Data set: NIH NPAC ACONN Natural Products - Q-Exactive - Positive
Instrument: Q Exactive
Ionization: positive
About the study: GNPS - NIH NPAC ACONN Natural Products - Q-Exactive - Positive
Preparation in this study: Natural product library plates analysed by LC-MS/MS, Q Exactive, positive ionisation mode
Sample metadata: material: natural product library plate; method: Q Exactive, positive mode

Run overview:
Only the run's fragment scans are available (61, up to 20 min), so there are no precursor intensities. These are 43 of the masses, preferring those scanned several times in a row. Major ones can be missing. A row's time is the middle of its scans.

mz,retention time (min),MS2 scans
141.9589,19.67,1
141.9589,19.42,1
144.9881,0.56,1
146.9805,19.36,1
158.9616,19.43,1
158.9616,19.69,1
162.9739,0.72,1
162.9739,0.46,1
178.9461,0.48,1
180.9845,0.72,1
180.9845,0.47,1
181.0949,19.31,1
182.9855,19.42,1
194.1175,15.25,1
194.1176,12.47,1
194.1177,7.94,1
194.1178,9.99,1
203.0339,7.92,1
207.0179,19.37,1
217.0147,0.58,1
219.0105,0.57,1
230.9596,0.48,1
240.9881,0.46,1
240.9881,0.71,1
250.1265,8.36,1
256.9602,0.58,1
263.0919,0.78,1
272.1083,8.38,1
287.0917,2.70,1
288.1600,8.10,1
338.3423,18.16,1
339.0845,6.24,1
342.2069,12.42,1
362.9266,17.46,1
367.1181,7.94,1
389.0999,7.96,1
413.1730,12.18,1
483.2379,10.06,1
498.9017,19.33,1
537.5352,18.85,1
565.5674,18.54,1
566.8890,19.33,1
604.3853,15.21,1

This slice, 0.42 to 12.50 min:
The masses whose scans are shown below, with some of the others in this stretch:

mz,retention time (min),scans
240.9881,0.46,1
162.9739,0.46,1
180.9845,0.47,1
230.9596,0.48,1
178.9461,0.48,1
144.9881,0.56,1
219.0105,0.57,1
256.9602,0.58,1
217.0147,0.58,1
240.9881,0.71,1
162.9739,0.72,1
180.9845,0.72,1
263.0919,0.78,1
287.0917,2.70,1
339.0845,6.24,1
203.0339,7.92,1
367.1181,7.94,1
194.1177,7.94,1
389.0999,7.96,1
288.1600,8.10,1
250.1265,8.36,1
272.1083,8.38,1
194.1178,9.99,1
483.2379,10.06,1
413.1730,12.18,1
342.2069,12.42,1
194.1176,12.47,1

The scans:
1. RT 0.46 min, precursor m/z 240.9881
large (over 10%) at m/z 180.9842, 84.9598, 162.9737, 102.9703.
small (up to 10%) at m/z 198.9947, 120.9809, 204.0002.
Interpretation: Likely inorganic or metal-containing ion. A better scan would help confirm this.

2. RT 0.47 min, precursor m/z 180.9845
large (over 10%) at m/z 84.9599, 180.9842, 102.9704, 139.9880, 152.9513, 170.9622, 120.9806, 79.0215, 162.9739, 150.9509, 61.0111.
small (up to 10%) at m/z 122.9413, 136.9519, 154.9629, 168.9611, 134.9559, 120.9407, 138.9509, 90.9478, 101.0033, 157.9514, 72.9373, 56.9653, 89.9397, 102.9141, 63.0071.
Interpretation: Likely inorganic or metal-containing ion.

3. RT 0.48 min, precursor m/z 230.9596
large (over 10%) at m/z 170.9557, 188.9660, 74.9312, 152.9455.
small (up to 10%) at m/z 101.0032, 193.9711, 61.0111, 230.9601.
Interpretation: Likely inorganic or metal-containing ion.

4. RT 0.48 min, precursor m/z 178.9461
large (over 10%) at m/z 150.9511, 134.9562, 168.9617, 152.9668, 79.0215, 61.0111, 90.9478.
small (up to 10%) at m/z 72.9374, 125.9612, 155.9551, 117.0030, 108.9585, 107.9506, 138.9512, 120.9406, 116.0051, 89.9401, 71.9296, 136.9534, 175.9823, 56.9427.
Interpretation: Likely inorganic or metal-containing ion.

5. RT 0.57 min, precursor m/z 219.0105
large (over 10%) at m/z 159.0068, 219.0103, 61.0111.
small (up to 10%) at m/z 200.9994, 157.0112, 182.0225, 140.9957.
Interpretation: Candidate ion formulas, none certain: C6H8ClN4OS+, score 0.34.

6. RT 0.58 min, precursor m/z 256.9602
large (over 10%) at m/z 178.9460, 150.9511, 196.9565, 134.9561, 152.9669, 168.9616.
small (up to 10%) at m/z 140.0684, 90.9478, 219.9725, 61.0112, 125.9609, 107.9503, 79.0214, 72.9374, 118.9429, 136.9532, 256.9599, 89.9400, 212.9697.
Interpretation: Likely inorganic or metal-containing ion.

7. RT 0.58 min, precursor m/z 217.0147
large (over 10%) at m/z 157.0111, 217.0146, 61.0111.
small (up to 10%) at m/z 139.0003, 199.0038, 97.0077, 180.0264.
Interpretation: Tentative composition C6H10NaO5S+. The call may need more than this one scan.
Peak formulas, by exact mass:
  61.0111 C2H5S+ (loss of C4H5NaO5)
  139.0003 C4H4NaO4+ (loss of C2H6OS)
  157.0111 C4H6NaO5+ (loss of C2H4S)
  217.0146 C6H10NaO5S+ (precursor)

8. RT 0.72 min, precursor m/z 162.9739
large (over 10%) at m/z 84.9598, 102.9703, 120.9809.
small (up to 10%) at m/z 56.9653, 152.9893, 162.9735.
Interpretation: Likely inorganic or metal-containing ion.

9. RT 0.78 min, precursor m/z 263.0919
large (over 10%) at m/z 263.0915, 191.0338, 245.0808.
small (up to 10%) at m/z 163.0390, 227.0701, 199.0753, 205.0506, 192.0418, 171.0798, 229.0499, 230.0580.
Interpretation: C14H15O5+; most likely C14H14O5 as [M+H]+. No structure assigned.
Peak formulas, by exact mass:
  163.0390 C9H7O3+ (loss of C5H8O2)
  191.0338 C10H7O4+ (loss of C4H8O)
  227.0701 C14H11O3+ (loss of 2 H2O)
  245.0808 C14H13O4+ (loss of H2O)
  263.0915 C14H15O5+ (precursor)

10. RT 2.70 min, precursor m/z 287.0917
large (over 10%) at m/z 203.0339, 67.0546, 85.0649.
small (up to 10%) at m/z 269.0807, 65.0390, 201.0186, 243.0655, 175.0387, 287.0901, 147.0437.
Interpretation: C16H15O5+; most likely C16H14O5 as [M+H]+. No structure assigned. Likely class: Coumarins and derivatives.
Peak formulas, by exact mass:
  65.0390 C5H5+
  67.0546 C5H7+
  85.0649 C5H9O+
  203.0339 C11H7O4+ (loss of C5H8O)
  269.0807 C16H13O4+ (loss of H2O)
  287.0901 C16H15O5+ (precursor)
Candidates, with the chance of each:
  Heraclenin, CC1(C)OC1COc1c2occc2cc2ccc(=O)oc12 as [M+H]+ 0.27
  HY-N3480, C=C(C)C(O)COc1c2occc2cc2ccc(=O)oc12 as [M+H]+ 0.07
  Heraclenol, CC(C)(O)C(O)COc1c2occc2cc2ccc(=O)oc12 as [M+H-H2O]+ 0.05
  none of these 0.61

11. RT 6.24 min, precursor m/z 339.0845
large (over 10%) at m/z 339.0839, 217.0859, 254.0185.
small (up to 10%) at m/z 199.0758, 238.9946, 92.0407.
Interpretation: C17H16NaO6+; most likely C17H16O6 as [M+Na]+. No structure assigned.
Peak formulas, by exact mass:
  199.0758 C13H11O2+ (loss of C4H5NaO4)
  217.0859 C13H13O3+ (loss of C4H3NaO3)
  254.0185 C12H7NaO5+•
  339.0839 C17H16NaO6+ (precursor)

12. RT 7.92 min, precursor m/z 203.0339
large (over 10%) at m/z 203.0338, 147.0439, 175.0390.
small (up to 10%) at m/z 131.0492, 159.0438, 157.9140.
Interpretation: Ion formula C11H7O4+; adduct and structure open. Likely class: Coumarins and derivatives.
Peak formulas, by exact mass:
  131.0492 C9H7O+ (loss of C2O3)
  147.0439 C9H7O2+ (loss of C2O2)
  159.0438 C10H7O2+ (loss of CO2)
  175.0390 C10H7O3+ (loss of CO)
  203.0338 C11H7O4+ (precursor)

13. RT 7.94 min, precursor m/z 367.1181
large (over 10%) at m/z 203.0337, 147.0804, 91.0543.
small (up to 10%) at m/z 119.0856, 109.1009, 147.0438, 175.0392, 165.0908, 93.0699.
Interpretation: C21H19O6+; most likely C21H18O6 as [M+H]+. No structure assigned. Likely class: Coumarins and derivatives.
Peak formulas, by exact mass:
  91.0543 C7H7+
  119.0856 C9H11+
  147.0804 C10H11O+
  203.0337 C11H7O4+ (loss of C10H12O2)
Candidates for C21H18O6 [M+H]+, with the chance of each:
  CC(=CCOc1c2ccoc2cc2oc(=O)ccc12)CC1C=C(C)C(=O)O1 0.42
  CC(=CCOc1c2occc2cc2ccc(=O)oc12)CC1C=C(C)C(=O)O1 0.22
  none of these 0.36

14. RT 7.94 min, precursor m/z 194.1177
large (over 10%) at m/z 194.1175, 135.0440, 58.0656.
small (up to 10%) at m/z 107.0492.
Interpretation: Tentatively (4-carboxyphenyl)methyl-trimethylazanium, C[N+](C)(C)Cc1ccc(C(=O)O)cc1 (C11H16NO2, [M]+).
Peak formulas, by exact mass:
  58.0656 C3H8N+ (loss of C8H8O2)
  107.0492 C7H7O+ (loss of C4H9NO)
  135.0440 C8H7O2+ (loss of C3H9N)
  194.1175 C11H16NO2+ (precursor)
Candidates for C11H16NO2 [M]+, with the chance of each:
  (4-carboxyphenyl)methyl-trimethylazanium, C[N+](C)(C)Cc1ccc(C(=O)O)cc1 0.58
  (3-carboxyphenyl)methyl-trimethylazanium, C[N+](C)(C)Cc1cccc(C(=O)O)c1 0.06
  none of these 0.36

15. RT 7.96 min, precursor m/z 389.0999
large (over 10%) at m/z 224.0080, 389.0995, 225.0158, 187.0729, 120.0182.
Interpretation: Comes out with scan 13, and together they fit one molecule, C21H18O6, as [M+H]+ there and [M+Na]+ here. Tentatively CC(=CCOc1c2occc2cc2ccc(=O)oc12)CC1C=C(C)C(=O)O1 (C21H18O6, [M+Na]+). Likely class: Coumarins and derivatives.
Peak formulas, by exact mass:
  187.0729 C10H12NaO2+
  225.0158 C11H6NaO4+ (loss of C10H12O2)
  389.0995 C21H18NaO6+ (precursor)
Candidates for C21H18O6 [M+Na]+, with the chance of each:
  CC(=CCOc1c2occc2cc2ccc(=O)oc12)CC1C=C(C)C(=O)O1 0.60
  CC(=CCOc1c2ccoc2cc2oc(=O)ccc12)CC1C=C(C)C(=O)O1 0.09
  CC1=CC(CC2(C)CC2Oc2c3occc3cc3ccc(=O)oc23)OC1=O (in silico) 0.03
  none of these 0.28

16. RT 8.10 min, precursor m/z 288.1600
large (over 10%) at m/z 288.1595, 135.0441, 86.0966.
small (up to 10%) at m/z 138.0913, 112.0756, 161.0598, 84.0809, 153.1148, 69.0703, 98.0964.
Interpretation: [M+H]+, C17H21NO3, O=C(C=CCCc1ccc2c(c1)OCO2)N1CCCCC1, Piperanine [level 2] Isomers are not excluded. Class: Benzodioxoles.
Peak formulas, by exact mass:
  69.0703 C5H9+
  84.0809 C5H10N+ tetrahydropyridinium (piperidine type)
  86.0966 C5H12N+ from *N1CCCCC1
  98.0964 C6H12N+ (loss of C11H10O3)
  112.0756 C6H10NO+ from *C(=O)N1CCCCC1
  135.0441 C8H7O2+ methylenedioxybenzyl or methoxybenzoyl
  138.0913 C8H12NO+ from *C=CC(=O)N1CCCCC1
  161.0598 C10H9O2+ (loss of C7H13NO)
  288.1595 C17H22NO3+ (precursor)

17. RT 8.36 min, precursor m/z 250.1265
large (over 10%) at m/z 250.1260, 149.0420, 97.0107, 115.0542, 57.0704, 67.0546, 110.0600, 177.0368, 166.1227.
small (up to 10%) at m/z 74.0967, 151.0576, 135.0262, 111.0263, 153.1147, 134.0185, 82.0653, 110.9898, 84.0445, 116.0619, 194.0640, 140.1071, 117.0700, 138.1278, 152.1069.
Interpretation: C14H19NOS, seen as [M+H]+. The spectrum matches N-(2-methylpropyl)-6-thiophen-2-ylhexa-2,4-dienamide, CC(C)CNC(=O)C=CC=CCc1cccs1 (MSI level 2). (Lipids and lipid-like molecules / Fatty Acyls).
Peak formulas, by exact mass:
  57.0704 C4H9+ from *CC(C)C
  67.0546 C5H7+ (loss of C9H13NOS)
  74.0967 C4H12N+ from *NCC(C)C
  82.0653 C5H8N+ (loss of C9H12OS)
  84.0445 C4H6NO+ (loss of C10H14S)
  97.0107 C5H5S+ from *Cc1cccs1
  110.0600 C6H8NO+ (loss of C8H12S)
  110.9898 C5H3OS+ (loss of C9H17N)
  111.0263 C6H7S+ (loss of C8H13NO)
  115.0542 C9H7+ (loss of C5H13NOS)
  117.0700 C9H9+ (loss of C5H11NOS)
  135.0262 C8H7S+ (loss of C6H13NO)
  138.1278 C9H16N+ (loss of C5H4OS)
  149.0420 C9H9S+ from *C=CC=CCc1cccs1
  151.0576 C9H11S+ from *C=CC=CCc1cccs1
  152.1069 C9H14NO+ from *C=CC=CC(=O)NCC(C)C
  166.1227 C10H16NO+ from *CC=CC=CC(=O)NCC(C)C
  177.0368 C10H9OS+ from *C(=O)C=CC=CCc1cccs1
  194.0640 C10H12NOS+ from *NC(=O)C=CC=CCc1cccs1
  250.1260 C14H20NOS+ (precursor)

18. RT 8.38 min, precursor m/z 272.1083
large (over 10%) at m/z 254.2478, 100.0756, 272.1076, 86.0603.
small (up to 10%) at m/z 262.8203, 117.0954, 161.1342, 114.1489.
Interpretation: Elutes with scan 17, and the two masses fit one molecule, C14H19NOS, as [M+H]+ there and [M+Na]+ here. So this ion is probably C14H19NNaOS+.

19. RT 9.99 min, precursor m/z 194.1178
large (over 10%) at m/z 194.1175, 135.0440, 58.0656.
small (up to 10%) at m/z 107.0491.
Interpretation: Tentatively (4-carboxyphenyl)methyl-trimethylazanium, C[N+](C)(C)Cc1ccc(C(=O)O)cc1 (C11H16NO2, [M]+).
Peak formulas, by exact mass:
  58.0656 C3H8N+ (loss of C8H8O2)
  107.0491 C7H7O+ (loss of C4H9NO)
  135.0440 C8H7O2+ (loss of C3H9N)
  194.1175 C11H16NO2+ (precursor)
Candidates for C11H16NO2 [M]+, with the chance of each:
  (4-carboxyphenyl)methyl-trimethylazanium, C[N+](C)(C)Cc1ccc(C(=O)O)cc1 0.58
  (3-carboxyphenyl)methyl-trimethylazanium, C[N+](C)(C)Cc1cccc(C(=O)O)c1 0.06
  none of these 0.36

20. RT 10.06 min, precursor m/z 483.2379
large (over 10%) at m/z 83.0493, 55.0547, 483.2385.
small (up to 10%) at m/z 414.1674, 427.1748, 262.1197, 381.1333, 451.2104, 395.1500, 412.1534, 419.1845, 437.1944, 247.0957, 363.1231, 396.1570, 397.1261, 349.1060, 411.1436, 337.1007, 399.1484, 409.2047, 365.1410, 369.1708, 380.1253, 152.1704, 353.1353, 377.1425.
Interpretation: Ion formula C28H35O7+; adduct and structure open. Likely class: Tannins.
Peak formulas, by exact mass:
  55.0547 C4H7+
  83.0493 C5H7O+
  381.1333 C22H21O6+ (loss of C6H14O)
  395.1500 C23H23O6+ (loss of C5H12O)
  427.1748 C24H27O7+ (loss of C4H8)
  451.2104 C27H31O6+ (loss of CH4O)
  483.2385 C28H35O7+ (precursor)
Candidates for C28H36O8 [M+H-H2O]+, with the chance of each:
  Angeloylgomisin H, CC=C(C)C(=O)Oc1c(OC)c(OC)cc2c1-c1c(cc(OC)c(OC)c1OC)CC(C)(O)C(C)C2 0.11
  none of these 0.89

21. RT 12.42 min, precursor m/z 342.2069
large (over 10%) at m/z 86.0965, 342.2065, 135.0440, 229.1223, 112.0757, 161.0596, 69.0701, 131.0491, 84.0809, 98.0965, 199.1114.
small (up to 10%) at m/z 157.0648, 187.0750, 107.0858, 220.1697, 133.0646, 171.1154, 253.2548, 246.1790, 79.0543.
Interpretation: Level 2: Pipernonaline | C21H27NO3 | [M+H]+ | O=C(C=CCCCCC=Cc1ccc2c(c1)OCO2)N1CCCCC1. Compound class: Benzodioxoles.
Peak formulas, by exact mass:
  69.0701 C5H9+
  79.0543 C6H7+
  84.0809 C5H10N+ tetrahydropyridinium (piperidine type)
  86.0965 C5H12N+ from *N1CCCCC1
  98.0965 C6H12N+
  107.0858 C8H11+
  112.0757 C6H10NO+ from *C(=O)N1CCCCC1
  131.0491 C9H7O+
  133.0646 C9H9O+
  135.0440 C8H7O2+
  157.0648 C11H9O+ (loss of C10H19NO2)
  161.0596 C10H9O2+ from *CC=Cc1ccc2c(c1)OCO2
  187.0750 C12H11O2+ (loss of C9H17NO)
  199.1114 C14H15O+ (loss of C7H13NO2)
  220.1697 C14H22NO+ from *C=CCCCCC=CC(=O)N1CCCCC1
  229.1223 C15H17O2+ from *C=CCCCCC=Cc1ccc2c(c1)OCO2
  342.2065 C21H28NO3+ (precursor)

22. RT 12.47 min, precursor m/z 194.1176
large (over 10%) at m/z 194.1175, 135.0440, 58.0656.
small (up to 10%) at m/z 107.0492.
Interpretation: Tentatively (4-carboxyphenyl)methyl-trimethylazanium, C[N+](C)(C)Cc1ccc(C(=O)O)cc1 (C11H16NO2, [M]+).
Peak formulas, by exact mass:
  58.0656 C3H8N+ (loss of C8H8O2)
  107.0492 C7H7O+ (loss of C4H9NO)
  135.0440 C8H7O2+ (loss of C3H9N)
  194.1175 C11H16NO2+ (precursor)
Candidates for C11H16NO2 [M]+, with the chance of each:
  (4-carboxyphenyl)methyl-trimethylazanium, C[N+](C)(C)Cc1ccc(C(=O)O)cc1 0.58
  (3-carboxyphenyl)methyl-trimethylazanium, C[N+](C)(C)Cc1cccc(C(=O)O)c1 0.06
  none of these 0.36

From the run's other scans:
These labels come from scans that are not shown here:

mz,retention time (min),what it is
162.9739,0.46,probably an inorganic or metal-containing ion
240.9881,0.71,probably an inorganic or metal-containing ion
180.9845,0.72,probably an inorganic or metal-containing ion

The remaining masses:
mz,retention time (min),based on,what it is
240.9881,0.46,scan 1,probably an inorganic or metal-containing ion
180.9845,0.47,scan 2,probably an inorganic or metal-containing ion
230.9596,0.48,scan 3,probably an inorganic or metal-containing ion
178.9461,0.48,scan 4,probably an inorganic or metal-containing ion
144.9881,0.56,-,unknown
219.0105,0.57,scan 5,unknown
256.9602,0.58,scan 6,probably an inorganic or metal-containing ion
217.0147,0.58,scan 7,tentatively C6H10NaO5S+
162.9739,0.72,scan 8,probably an inorganic or metal-containing ion
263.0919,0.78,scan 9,probably C14H14O5 [M+H]+
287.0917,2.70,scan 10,probably C16H14O5 [M+H]+
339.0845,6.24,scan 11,probably C17H16O6 [M+Na]+
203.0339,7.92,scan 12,C11H7O4+
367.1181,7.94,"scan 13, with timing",probably [M+H]+ of the molecule that gives 389.0999 (C21H18O6)
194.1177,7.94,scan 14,"tentatively (4-carboxyphenyl)methyl-trimethylazanium, C11H16NO2 [M]+, usually a lab contaminant"
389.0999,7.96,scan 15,"tentatively CC(=CCOc1c2occc2cc2ccc(=O)oc12)CC1C=C(C)C(=O)O1, C21H18O6 [M+Na]+"
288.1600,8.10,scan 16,"putatively Piperanine, C17H21NO3 [M+H]+"
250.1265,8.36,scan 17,"putatively N-(2-methylpropyl)-6-thiophen-2-ylhexa-2,4-dienamide, C14H19NOS [M+H]+"
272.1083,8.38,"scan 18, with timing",probably [M+Na]+ of the molecule that gives 250.1265 (C14H19NOS)
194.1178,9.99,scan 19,"tentatively (4-carboxyphenyl)methyl-trimethylazanium, C11H16NO2 [M]+, usually a lab contaminant"
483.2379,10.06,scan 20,C28H35O7+
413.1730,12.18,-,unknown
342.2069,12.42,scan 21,"putatively Pipernonaline, C21H27NO3 [M+H]+"
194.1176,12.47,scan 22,"tentatively (4-carboxyphenyl)methyl-trimethylazanium, C11H16NO2 [M]+, usually a lab contaminant"

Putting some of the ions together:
- At 7.96 min, 2 masses probably come from one molecule, tentatively CC(=CCOc1c2occc2cc2ccc(=O)oc12)CC1C=C(C)C(=O)O1 (C21H18O6): 389.0999 [M+Na]+ and 367.1181 [M+H]+.
- At 8.36 min, 2 masses probably come from one molecule, putatively N-(2-methylpropyl)-6-thiophen-2-ylhexa-2,4-dienamide (C14H19NOS): 250.1265 [M+H]+ and 272.1083 [M+Na]+.